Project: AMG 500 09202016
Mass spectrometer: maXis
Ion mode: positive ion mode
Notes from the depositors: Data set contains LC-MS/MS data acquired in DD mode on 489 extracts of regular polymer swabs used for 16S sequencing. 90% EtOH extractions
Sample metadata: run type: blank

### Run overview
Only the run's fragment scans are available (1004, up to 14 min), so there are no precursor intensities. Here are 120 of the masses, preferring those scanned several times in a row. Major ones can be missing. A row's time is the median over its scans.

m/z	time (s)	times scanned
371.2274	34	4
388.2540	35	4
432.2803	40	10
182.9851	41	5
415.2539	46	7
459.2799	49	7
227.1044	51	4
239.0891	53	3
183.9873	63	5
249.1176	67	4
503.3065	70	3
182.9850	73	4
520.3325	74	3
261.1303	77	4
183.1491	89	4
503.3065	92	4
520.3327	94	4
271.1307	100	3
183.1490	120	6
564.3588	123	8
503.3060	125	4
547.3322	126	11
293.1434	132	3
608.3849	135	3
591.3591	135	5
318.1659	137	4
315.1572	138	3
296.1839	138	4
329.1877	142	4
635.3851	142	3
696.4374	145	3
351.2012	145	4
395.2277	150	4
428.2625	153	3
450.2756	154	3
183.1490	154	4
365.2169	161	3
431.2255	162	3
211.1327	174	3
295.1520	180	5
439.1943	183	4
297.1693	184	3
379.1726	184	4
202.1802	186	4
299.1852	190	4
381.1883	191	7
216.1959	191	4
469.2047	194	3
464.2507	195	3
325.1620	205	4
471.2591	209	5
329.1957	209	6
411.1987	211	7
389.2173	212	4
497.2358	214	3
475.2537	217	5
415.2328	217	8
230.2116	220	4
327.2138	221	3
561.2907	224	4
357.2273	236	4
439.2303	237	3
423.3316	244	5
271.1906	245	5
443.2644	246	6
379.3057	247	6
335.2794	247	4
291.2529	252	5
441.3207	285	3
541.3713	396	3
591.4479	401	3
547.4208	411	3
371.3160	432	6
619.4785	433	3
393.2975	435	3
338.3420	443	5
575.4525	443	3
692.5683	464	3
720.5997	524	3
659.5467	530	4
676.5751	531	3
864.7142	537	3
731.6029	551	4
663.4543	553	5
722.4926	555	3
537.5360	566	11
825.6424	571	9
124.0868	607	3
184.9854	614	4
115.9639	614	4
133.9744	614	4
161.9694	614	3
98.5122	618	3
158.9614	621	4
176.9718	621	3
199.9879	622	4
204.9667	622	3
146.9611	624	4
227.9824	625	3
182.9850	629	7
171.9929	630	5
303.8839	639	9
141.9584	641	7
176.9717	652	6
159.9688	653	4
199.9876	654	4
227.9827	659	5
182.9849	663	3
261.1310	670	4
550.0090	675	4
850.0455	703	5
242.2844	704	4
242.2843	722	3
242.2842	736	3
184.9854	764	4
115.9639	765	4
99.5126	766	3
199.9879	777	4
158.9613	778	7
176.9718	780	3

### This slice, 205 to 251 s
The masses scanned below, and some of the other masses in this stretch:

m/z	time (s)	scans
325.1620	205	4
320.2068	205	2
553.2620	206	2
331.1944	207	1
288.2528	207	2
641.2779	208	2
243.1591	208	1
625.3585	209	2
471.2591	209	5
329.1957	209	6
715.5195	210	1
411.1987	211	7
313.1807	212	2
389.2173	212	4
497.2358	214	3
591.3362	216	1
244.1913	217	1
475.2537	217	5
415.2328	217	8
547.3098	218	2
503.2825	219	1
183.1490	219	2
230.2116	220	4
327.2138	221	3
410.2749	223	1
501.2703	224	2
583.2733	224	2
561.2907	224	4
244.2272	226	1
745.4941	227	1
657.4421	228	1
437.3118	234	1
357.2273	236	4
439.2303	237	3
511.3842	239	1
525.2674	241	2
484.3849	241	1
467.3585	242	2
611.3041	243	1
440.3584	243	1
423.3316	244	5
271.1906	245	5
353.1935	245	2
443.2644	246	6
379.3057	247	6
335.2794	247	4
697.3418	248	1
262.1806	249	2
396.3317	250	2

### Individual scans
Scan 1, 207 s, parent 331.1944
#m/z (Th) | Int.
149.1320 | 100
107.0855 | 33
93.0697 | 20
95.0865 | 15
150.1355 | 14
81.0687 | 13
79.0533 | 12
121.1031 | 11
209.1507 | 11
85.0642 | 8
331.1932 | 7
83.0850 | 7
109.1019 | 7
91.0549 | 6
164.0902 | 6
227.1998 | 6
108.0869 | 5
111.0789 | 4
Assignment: Small ions: 149.1320 C11H17+, 109.1019 C8H13+, 107.0855 C8H11+, 95.0865 C7H11+, 93.0697 C7H9+, 91.0549 C7H7+, 83.0850 C6H11+.

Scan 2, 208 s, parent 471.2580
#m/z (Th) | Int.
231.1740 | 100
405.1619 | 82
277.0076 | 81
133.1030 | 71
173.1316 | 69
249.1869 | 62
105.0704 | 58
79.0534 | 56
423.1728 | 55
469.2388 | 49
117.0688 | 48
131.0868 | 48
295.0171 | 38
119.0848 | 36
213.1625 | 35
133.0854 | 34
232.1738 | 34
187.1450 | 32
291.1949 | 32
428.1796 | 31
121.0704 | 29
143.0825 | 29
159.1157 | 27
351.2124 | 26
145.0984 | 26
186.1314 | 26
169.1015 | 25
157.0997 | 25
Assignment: Ion formula probably C24H39O9+.

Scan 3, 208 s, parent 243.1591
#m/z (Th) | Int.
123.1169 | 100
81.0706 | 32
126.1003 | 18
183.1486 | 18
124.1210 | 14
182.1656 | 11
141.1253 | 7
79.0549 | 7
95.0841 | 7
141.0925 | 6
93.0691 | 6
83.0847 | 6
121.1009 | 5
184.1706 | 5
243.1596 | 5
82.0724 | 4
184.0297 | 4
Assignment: Ion C13H23O4+, likely [M+H]+ of C13H22O4; structure open. A better scan would help confirm this. Confidence 0.88.
Peak assignments: 79.0549 = C6H7+; 81.0706 = C6H9+; 83.0847 = C6H11+; 93.0691 = C7H9+; 121.1009 = C9H13+; 123.1169 = C9H15+; 243.1596 = precursor

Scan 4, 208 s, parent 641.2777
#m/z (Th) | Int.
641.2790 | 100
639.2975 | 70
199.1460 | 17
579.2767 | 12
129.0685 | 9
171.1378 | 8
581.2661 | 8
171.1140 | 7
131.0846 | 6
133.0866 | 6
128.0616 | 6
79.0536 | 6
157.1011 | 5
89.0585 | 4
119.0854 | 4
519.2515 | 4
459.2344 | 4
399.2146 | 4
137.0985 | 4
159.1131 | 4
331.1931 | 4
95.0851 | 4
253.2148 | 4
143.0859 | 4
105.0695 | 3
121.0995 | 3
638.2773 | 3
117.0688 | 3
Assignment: Small ions: 157.1011 C12H13+, 143.0859 C11H11+, 133.0866 C6H13O3+, 131.0846 C10H11+, 119.0854 C9H11+, 95.0851 C7H11+, 89.0585 C4H9O2+, 79.0536 C6H7+.

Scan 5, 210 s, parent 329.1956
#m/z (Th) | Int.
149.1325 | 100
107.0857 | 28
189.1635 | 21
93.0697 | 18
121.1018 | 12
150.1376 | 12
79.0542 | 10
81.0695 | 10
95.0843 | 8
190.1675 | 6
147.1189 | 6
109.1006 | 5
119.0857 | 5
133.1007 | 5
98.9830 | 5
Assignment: Ion C17H29O6+, likely [M+H]+ of C17H28O6; structure open. Confidence 0.87. Likely class: Carboxylic acids and derivatives.
Peak assignments: 79.0542 = C6H7+; 81.0695 = C6H9+; 93.0697 = C7H9+; 107.0857 = C8H11+; 109.1006 = C8H13+; 119.0857 = C9H11+; 121.1018 = C9H13+; 133.1007 = C10H13+; 149.1325 = C11H17+; 189.1635 = C14H21+

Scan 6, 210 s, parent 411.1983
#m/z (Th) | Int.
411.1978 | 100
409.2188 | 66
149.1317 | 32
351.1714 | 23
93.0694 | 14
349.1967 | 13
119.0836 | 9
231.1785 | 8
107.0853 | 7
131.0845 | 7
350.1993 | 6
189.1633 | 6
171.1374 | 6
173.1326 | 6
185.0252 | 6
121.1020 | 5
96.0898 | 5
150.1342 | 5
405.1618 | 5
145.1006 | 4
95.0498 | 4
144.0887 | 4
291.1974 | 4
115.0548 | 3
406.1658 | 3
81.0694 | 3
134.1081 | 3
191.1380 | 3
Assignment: Ion C19H32NaO8+, likely [M+Na]+ of C19H32O8; structure open.

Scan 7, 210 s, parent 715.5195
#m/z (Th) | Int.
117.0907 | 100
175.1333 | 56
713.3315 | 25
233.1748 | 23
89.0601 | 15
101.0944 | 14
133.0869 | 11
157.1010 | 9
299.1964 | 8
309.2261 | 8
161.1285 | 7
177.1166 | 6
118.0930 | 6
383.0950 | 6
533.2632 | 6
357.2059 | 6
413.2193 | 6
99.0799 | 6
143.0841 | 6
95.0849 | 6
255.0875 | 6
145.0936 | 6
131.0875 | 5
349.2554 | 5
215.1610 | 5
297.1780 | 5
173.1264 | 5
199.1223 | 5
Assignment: Likely PPG (12), CC(O)COC(C)COC(C)COC(C)COC(C)COC(C)COC(C)COC(C)COC(C)COC(C)COC(C)COC(C)CO (C36H74O13, [M+H]+). Confidence 0.83. Likely class: Organooxygen compounds.
Peak assignments: 89.0601 = C4H9O2+ (piece *COC(C)CO); 95.0849 = C7H11+; 99.0799 = C6H11O+; 117.0907 = C6H13O2+; 157.1010 = C12H13+; 175.1333 = C9H19O3+; 233.1748 = C12H25O4+; 255.0875 = C12H15O6+; 309.2261 = C15H33O6+; 357.2059 = C22H29O4+
Structure candidates for C36H74O13 [M+H]+, most likely first: 83% PPG (12), CC(O)COC(C)COC(C)COC(C)COC(C)COC(C)COC(C)COC(C)COC(C)COC(C)COC(C)COC(C)CO; 17% something else

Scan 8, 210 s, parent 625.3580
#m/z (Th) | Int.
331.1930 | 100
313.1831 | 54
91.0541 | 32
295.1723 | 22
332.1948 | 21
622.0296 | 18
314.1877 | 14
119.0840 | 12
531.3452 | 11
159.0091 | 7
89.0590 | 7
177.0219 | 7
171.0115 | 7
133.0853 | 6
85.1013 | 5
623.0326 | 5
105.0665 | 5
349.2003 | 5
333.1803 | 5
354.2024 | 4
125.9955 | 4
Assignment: Ion formula probably C34H57O6S2+. Confidence 0.89. Likely class: Benzene and substituted derivatives.
Peak assignments: 85.1013 = C6H13+; 91.0541 = C7H7+; 171.0115 = C7H7O3S+; 177.0219 = C6H9O4S+; 295.1723 = C17H27O2S+; 313.1831 = C17H29O3S+; 331.1930 = C17H31O4S+

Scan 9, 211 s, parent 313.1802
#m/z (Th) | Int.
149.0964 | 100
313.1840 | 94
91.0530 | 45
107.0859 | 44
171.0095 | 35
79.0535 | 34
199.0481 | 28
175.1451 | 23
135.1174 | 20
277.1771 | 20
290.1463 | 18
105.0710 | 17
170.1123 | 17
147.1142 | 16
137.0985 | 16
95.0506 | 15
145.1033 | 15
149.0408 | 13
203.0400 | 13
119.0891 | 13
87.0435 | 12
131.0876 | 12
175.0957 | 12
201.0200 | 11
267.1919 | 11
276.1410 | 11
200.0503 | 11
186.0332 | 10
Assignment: Small ions: 149.0964 C10H13O+, 135.1174 C10H15+, 107.0859 C8H11+, 87.0435 C4H7O2+, 79.0535 C6H7+.

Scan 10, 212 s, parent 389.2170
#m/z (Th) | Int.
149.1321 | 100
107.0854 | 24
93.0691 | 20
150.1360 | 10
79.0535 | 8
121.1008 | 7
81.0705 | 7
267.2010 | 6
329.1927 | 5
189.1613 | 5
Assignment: Elutes with scan 6, and together they fit one molecule, C19H32O8, as [M+Na]+ there and [M+H]+ here. That would make the ion C19H33O8+.
Peak assignments: 79.0535 = C6H7+; 81.0705 = C6H9+; 93.0691 = C7H9+; 107.0854 = C8H11+; 121.1008 = C9H13+; 149.1321 = C11H17+

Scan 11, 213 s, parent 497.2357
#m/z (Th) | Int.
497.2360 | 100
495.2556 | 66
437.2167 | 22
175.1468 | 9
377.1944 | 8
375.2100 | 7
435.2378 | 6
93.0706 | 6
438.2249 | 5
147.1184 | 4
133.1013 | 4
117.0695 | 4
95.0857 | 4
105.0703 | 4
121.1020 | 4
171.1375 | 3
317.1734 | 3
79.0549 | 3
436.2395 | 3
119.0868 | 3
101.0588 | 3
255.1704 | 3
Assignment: Ion formula probably C23H38NaO10+.

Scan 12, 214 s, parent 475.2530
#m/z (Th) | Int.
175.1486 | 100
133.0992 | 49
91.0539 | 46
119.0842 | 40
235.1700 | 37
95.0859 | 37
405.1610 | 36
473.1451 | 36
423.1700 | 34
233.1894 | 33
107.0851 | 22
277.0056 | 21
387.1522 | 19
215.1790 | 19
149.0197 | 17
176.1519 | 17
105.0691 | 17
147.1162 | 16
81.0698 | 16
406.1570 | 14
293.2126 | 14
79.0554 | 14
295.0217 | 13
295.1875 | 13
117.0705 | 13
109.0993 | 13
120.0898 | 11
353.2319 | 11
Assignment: Ion formula probably C23H39O10+. A better scan would help confirm this. Confidence 0.71.
Peak assignments: 81.0698 = C6H9+; 91.0539 = C7H7+; 95.0859 = C7H11+; 105.0691 = C8H9+; 107.0851 = C8H11+; 117.0705 = C9H9+; 147.1162 = C11H15+; 175.1486 = C13H19+; 215.1790 = C16H23+; 233.1894 = C16H25O+; 235.1700 = C15H23O2+; 293.2126 = C18H29O3+; 353.2319 = C20H33O5+

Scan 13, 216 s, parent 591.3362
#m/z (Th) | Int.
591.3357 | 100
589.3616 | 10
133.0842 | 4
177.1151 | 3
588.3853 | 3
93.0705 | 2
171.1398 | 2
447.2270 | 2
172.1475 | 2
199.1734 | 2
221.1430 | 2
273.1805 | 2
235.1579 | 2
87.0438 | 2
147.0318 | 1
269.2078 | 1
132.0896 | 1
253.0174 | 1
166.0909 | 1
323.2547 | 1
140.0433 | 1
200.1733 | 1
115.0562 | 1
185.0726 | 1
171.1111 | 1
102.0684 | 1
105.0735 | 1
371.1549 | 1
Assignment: Small ions: 93.0705 C7H9+, 87.0438 C4H7O2+.

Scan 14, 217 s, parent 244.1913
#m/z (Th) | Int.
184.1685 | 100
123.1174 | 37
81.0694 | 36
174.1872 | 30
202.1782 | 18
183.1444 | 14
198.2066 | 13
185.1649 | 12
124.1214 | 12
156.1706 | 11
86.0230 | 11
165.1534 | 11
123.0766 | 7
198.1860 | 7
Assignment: Ion formula probably C13H26NO3+. A better scan would help confirm this. Confidence 0.80.
Peak assignments: 81.0694 = C6H9+; 86.0230 = C3H4NO2+; 123.1174 = C9H15+; 184.1685 = C11H22NO+; 198.1860 = C12H24NO+
Structure candidates for C13H25NO3 [M+H]+, most likely first: 13% 11-acetamidoundecanoic acid, CC(=O)NCCCCCCCCCCC(=O)O; 87% something else

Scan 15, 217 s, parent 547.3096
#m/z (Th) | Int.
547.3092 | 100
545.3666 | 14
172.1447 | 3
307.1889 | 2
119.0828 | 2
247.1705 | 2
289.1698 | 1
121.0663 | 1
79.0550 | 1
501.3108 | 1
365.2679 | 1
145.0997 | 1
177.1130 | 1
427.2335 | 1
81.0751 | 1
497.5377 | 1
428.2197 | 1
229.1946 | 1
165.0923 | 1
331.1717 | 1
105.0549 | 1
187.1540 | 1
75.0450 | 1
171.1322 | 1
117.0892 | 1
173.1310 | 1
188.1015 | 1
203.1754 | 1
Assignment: Small ions: 105.0549 C4H9O3+, 79.0550 C6H7+, 75.0450 C3H7O2+.

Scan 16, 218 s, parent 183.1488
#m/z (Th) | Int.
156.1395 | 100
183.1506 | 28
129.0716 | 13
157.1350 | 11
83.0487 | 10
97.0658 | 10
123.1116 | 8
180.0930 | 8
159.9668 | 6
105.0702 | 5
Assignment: Ion formula C10H19N2O+; adduct and structure open. A better scan would help confirm this.

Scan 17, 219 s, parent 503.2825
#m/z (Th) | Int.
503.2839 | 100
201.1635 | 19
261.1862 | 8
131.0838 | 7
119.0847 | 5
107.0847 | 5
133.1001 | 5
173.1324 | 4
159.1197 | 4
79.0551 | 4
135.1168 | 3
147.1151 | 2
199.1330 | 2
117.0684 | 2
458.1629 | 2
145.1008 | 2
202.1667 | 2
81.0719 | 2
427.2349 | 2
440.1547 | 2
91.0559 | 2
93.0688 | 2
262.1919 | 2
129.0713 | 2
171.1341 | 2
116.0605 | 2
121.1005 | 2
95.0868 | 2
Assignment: Ranked ion formulas (unconfirmed): C23H44NaO10+ 0.14. Small ions: 173.1324 C13H17+, 145.1008 C11H13+, 135.1168 C10H15+, 121.1005 C9H13+, 119.0847 C9H11+, 107.0847 C8H11+, 79.0551 C6H7+.

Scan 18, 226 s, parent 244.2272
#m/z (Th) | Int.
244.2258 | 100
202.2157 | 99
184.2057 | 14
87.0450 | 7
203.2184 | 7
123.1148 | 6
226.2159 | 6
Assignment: Ion C14H30NO2+, likely [M+H]+ of C14H29NO2; structure open. Confidence 0.97. Likely class: Carboxylic acids and derivatives.
Peak assignments: 87.0450 = C4H7O2+; 184.2057 = C12H26N+; 202.2157 = C12H28NO+; 226.2159 = C14H28NO+; 244.2258 = precursor
Structure candidates for C14H29NO2 [M+H]+, most likely first: 21% CCCCCCCCCCN(CCO)C(C)=O (in silico); 79% something else

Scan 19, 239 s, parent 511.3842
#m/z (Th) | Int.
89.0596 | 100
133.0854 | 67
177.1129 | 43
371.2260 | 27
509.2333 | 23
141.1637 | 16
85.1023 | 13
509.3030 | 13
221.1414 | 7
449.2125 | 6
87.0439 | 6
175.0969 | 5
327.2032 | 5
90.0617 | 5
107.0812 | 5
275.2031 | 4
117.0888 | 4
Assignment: Ion C26H55O9+, likely [M+H]+ of C26H54O9; structure open. Confidence 0.94. Likely class: Organooxygen compounds.
Peak assignments: 87.0439 = C4H7O2+; 89.0596 = C4H9O2+; 133.0854 = C6H13O3+; 141.1637 = C10H21+; 175.0969 = C8H15O4+; 177.1129 = C8H17O4+; 371.2260 = C16H35O9+

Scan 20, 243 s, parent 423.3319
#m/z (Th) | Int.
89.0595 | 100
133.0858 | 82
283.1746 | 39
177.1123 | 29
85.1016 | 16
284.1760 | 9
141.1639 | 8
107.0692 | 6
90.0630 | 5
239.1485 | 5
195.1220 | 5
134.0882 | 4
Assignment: Tentatively CCCCCCCCCCOCCOCCOCCOCCOCCOCCO or a related isomer (C22H46O7, [M+H]+). Confidence 0.62. Likely class: Organooxygen compounds.
Peak assignments: 85.1016 = C6H13+; 89.0595 = C4H9O2+; 107.0692 = C4H11O3+; 133.0858 = C6H13O3+; 141.1639 = C10H21+; 177.1123 = C8H17O4+; 195.1220 = C8H19O5+; 239.1485 = C10H23O6+; 283.1746 = C12H27O7+

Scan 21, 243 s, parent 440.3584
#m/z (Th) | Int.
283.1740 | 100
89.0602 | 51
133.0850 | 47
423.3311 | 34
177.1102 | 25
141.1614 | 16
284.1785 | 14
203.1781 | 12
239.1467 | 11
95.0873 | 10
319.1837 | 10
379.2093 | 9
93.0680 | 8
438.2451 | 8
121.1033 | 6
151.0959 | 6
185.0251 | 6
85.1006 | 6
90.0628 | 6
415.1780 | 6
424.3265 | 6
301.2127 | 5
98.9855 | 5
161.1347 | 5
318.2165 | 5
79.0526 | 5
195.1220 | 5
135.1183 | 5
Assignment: Appears at about the same time as scan 20, and together they fit one molecule, C22H46O7, as [M+H]+ there and [M+NH4]+ here. The ion is then C22H50NO7+.
Peak assignments: 85.1006 = C6H13+; 89.0602 = C4H9O2+; 133.0850 = C6H13O3+; 151.0959 = C6H15O4+; 195.1220 = C8H19O5+; 203.1781 = C15H23+; 283.1740 = C12H27O7+; 423.3311 = C22H47O7+; 424.3265 = C21H46NO7+
Structure candidates for C22H46O7 [M+NH4]+, most likely first: 20% CCCCCCCCCCOCCOCCOCCOCCOCCOCCO; 4% CCCCCCCC(C)COCCOCCOCCOCCOCCOCCO; 76% something else

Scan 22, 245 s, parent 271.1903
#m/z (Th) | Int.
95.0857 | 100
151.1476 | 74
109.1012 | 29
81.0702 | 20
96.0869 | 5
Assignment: Ion C15H27O4+, likely [M+H]+ of C15H26O4; structure open. Confidence 0.91.
Peak assignments: 81.0702 = C6H9+; 95.0857 = C7H11+; 109.1012 = C8H13+; 151.1476 = C11H19+
Structure candidates for C15H26O4 [M+H]+, most likely first: 8% [(Z)-2-acetyloxyundec-5-enyl] acetate, CCCCCC=CCCC(COC(C)=O)OC(C)=O; 4% CC(=O)OCCC1C(C)(C)CCCC1(C)OC(C)=O; 3% CCCCCC=CCC(CCOC(C)=O)OC(C)=O (in silico); 85% something else

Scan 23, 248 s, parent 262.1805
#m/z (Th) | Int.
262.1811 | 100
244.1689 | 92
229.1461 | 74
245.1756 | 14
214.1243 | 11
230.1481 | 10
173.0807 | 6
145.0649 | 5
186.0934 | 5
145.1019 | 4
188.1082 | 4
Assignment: Ion C16H24NO2+, likely [M+H]+ of C16H23NO2; structure open. Confidence 0.93.
Peak assignments: 145.0649 = C10H9O+; 145.1019 = C11H13+; 229.1461 = C15H19NO+•; 244.1689 = C16H22NO+; 245.1756 = C16H23NO+•; 262.1811 = precursor

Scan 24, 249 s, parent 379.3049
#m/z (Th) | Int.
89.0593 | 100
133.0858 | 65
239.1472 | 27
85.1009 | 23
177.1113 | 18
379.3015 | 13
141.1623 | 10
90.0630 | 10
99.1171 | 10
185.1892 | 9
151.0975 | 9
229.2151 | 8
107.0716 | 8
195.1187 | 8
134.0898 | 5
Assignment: Level 3: related to the [M+H]+ ion of Laureth-5, CCCCCCCCCCCCOCCOCCOCCOCCOCCO, with -C2H4 (-28.0313 Da). So [M+H]+ of C20H42O6. Probably C2H4 fewer (chain two carbons shorter); the site is not known. Treat the relationship as a lead only.
Peak assignments: 85.1009 = C6H13+; 89.0593 = C4H9O2+; 99.1171 = C7H15+; 133.0858 = C6H13O3+; 177.1113 = C8H17O4+; 239.1472 = C10H23O6+; 379.3015 = precursor

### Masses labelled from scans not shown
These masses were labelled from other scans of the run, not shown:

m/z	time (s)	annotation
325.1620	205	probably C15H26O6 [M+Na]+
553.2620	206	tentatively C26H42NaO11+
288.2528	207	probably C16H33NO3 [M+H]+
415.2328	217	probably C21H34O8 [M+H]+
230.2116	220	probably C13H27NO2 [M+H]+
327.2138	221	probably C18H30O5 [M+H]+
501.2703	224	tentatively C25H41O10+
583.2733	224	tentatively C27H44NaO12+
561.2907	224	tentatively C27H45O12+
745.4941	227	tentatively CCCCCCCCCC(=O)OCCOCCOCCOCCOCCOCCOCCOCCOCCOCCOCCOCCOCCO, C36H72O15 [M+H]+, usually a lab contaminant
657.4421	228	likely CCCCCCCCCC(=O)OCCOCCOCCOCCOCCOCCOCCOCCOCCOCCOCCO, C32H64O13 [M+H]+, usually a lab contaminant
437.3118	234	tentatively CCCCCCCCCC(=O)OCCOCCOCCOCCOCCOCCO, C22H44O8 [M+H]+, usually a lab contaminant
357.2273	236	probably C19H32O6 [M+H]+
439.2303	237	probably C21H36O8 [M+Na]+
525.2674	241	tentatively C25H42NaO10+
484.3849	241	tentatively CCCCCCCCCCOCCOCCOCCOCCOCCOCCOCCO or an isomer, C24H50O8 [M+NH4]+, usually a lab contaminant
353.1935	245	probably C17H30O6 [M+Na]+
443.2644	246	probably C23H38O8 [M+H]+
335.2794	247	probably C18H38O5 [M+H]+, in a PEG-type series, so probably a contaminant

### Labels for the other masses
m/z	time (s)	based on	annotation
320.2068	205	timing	probably [M+NH4]+ of the molecule that gives 325.1620 (C15H26O6)
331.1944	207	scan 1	unknown
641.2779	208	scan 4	unknown
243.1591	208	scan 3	probably C13H22O4 [M+H]+
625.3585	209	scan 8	tentatively C34H57O6S2+
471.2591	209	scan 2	tentatively C24H39O9+
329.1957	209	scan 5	probably C17H28O6 [M+H]+
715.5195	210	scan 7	likely PPG (12), C36H74O13 [M+H]+, usually a lab contaminant
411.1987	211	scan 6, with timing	probably [M+Na]+ of the molecule that gives 389.2173 (C19H32O8)
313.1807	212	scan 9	unknown
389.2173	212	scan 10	probably C19H32O8 [M+H]+
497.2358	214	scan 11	tentatively C23H38NaO10+
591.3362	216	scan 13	unknown
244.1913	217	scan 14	tentatively C13H26NO3+
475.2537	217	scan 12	tentatively C23H39O10+
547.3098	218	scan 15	unknown
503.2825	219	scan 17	unknown
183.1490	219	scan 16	probably C10H19N2O+
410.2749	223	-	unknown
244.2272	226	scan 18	probably C14H29NO2 [M+H]+
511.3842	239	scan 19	probably C26H54O9 [M+H]+, in a PEG-type series, so probably a contaminant
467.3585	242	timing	probably [M+H]+ of the molecule that gives 484.3849 (tentatively CCCCCCCCCCOCCOCCOCCOCCOCCOCCOCCO or an isomer), usually a lab contaminant
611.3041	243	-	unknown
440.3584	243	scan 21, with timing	probably [M+NH4]+ of the molecule that gives 423.3316 (tentatively CCCCCCCCCCOCCOCCOCCOCCOCCOCCO or an isomer), usually a lab contaminant
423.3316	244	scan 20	tentatively CCCCCCCCCCOCCOCCOCCOCCOCCOCCO or an isomer, C22H46O7 [M+H]+, usually a lab contaminant
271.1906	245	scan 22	probably C15H26O4 [M+H]+
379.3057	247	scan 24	probably C20H42O6 [M+H]+, in a PEG-type series, so probably a contaminant
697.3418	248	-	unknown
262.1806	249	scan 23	probably C16H23NO2 [M+H]+
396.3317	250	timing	probably [M+NH4]+ of the molecule that gives 379.3057 (C20H42O6), in a PEG-type series, so probably a contaminant

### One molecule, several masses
- At 205 s, 2 masses probably come from one molecule, C15H26O6: 325.1620 [M+Na]+ and 320.2068 [M+NH4]+.
- At 212 s, 2 masses probably come from one molecule, C19H32O8: 389.2173 [M+H]+ and 411.1987 [M+Na]+.
- At 241 s, 2 masses probably come from one molecule, tentatively CCCCCCCCCCOCCOCCOCCOCCOCCOCCOCCO or an isomer (C24H50O8), usually a lab contaminant: 484.3849 [M+NH4]+ and 467.3585 [M+H]+.
- At 244 s, 2 masses probably come from one molecule, tentatively CCCCCCCCCCOCCOCCOCCOCCOCCOCCO or an isomer (C22H46O7), usually a lab contaminant: 423.3316 [M+H]+ and 440.3584 [M+NH4]+.
- At 247 s, 2 masses probably come from one molecule, C20H42O6, in a PEG-type series, so probably a contaminant: 379.3057 [M+H]+ and 396.3317 [M+NH4]+.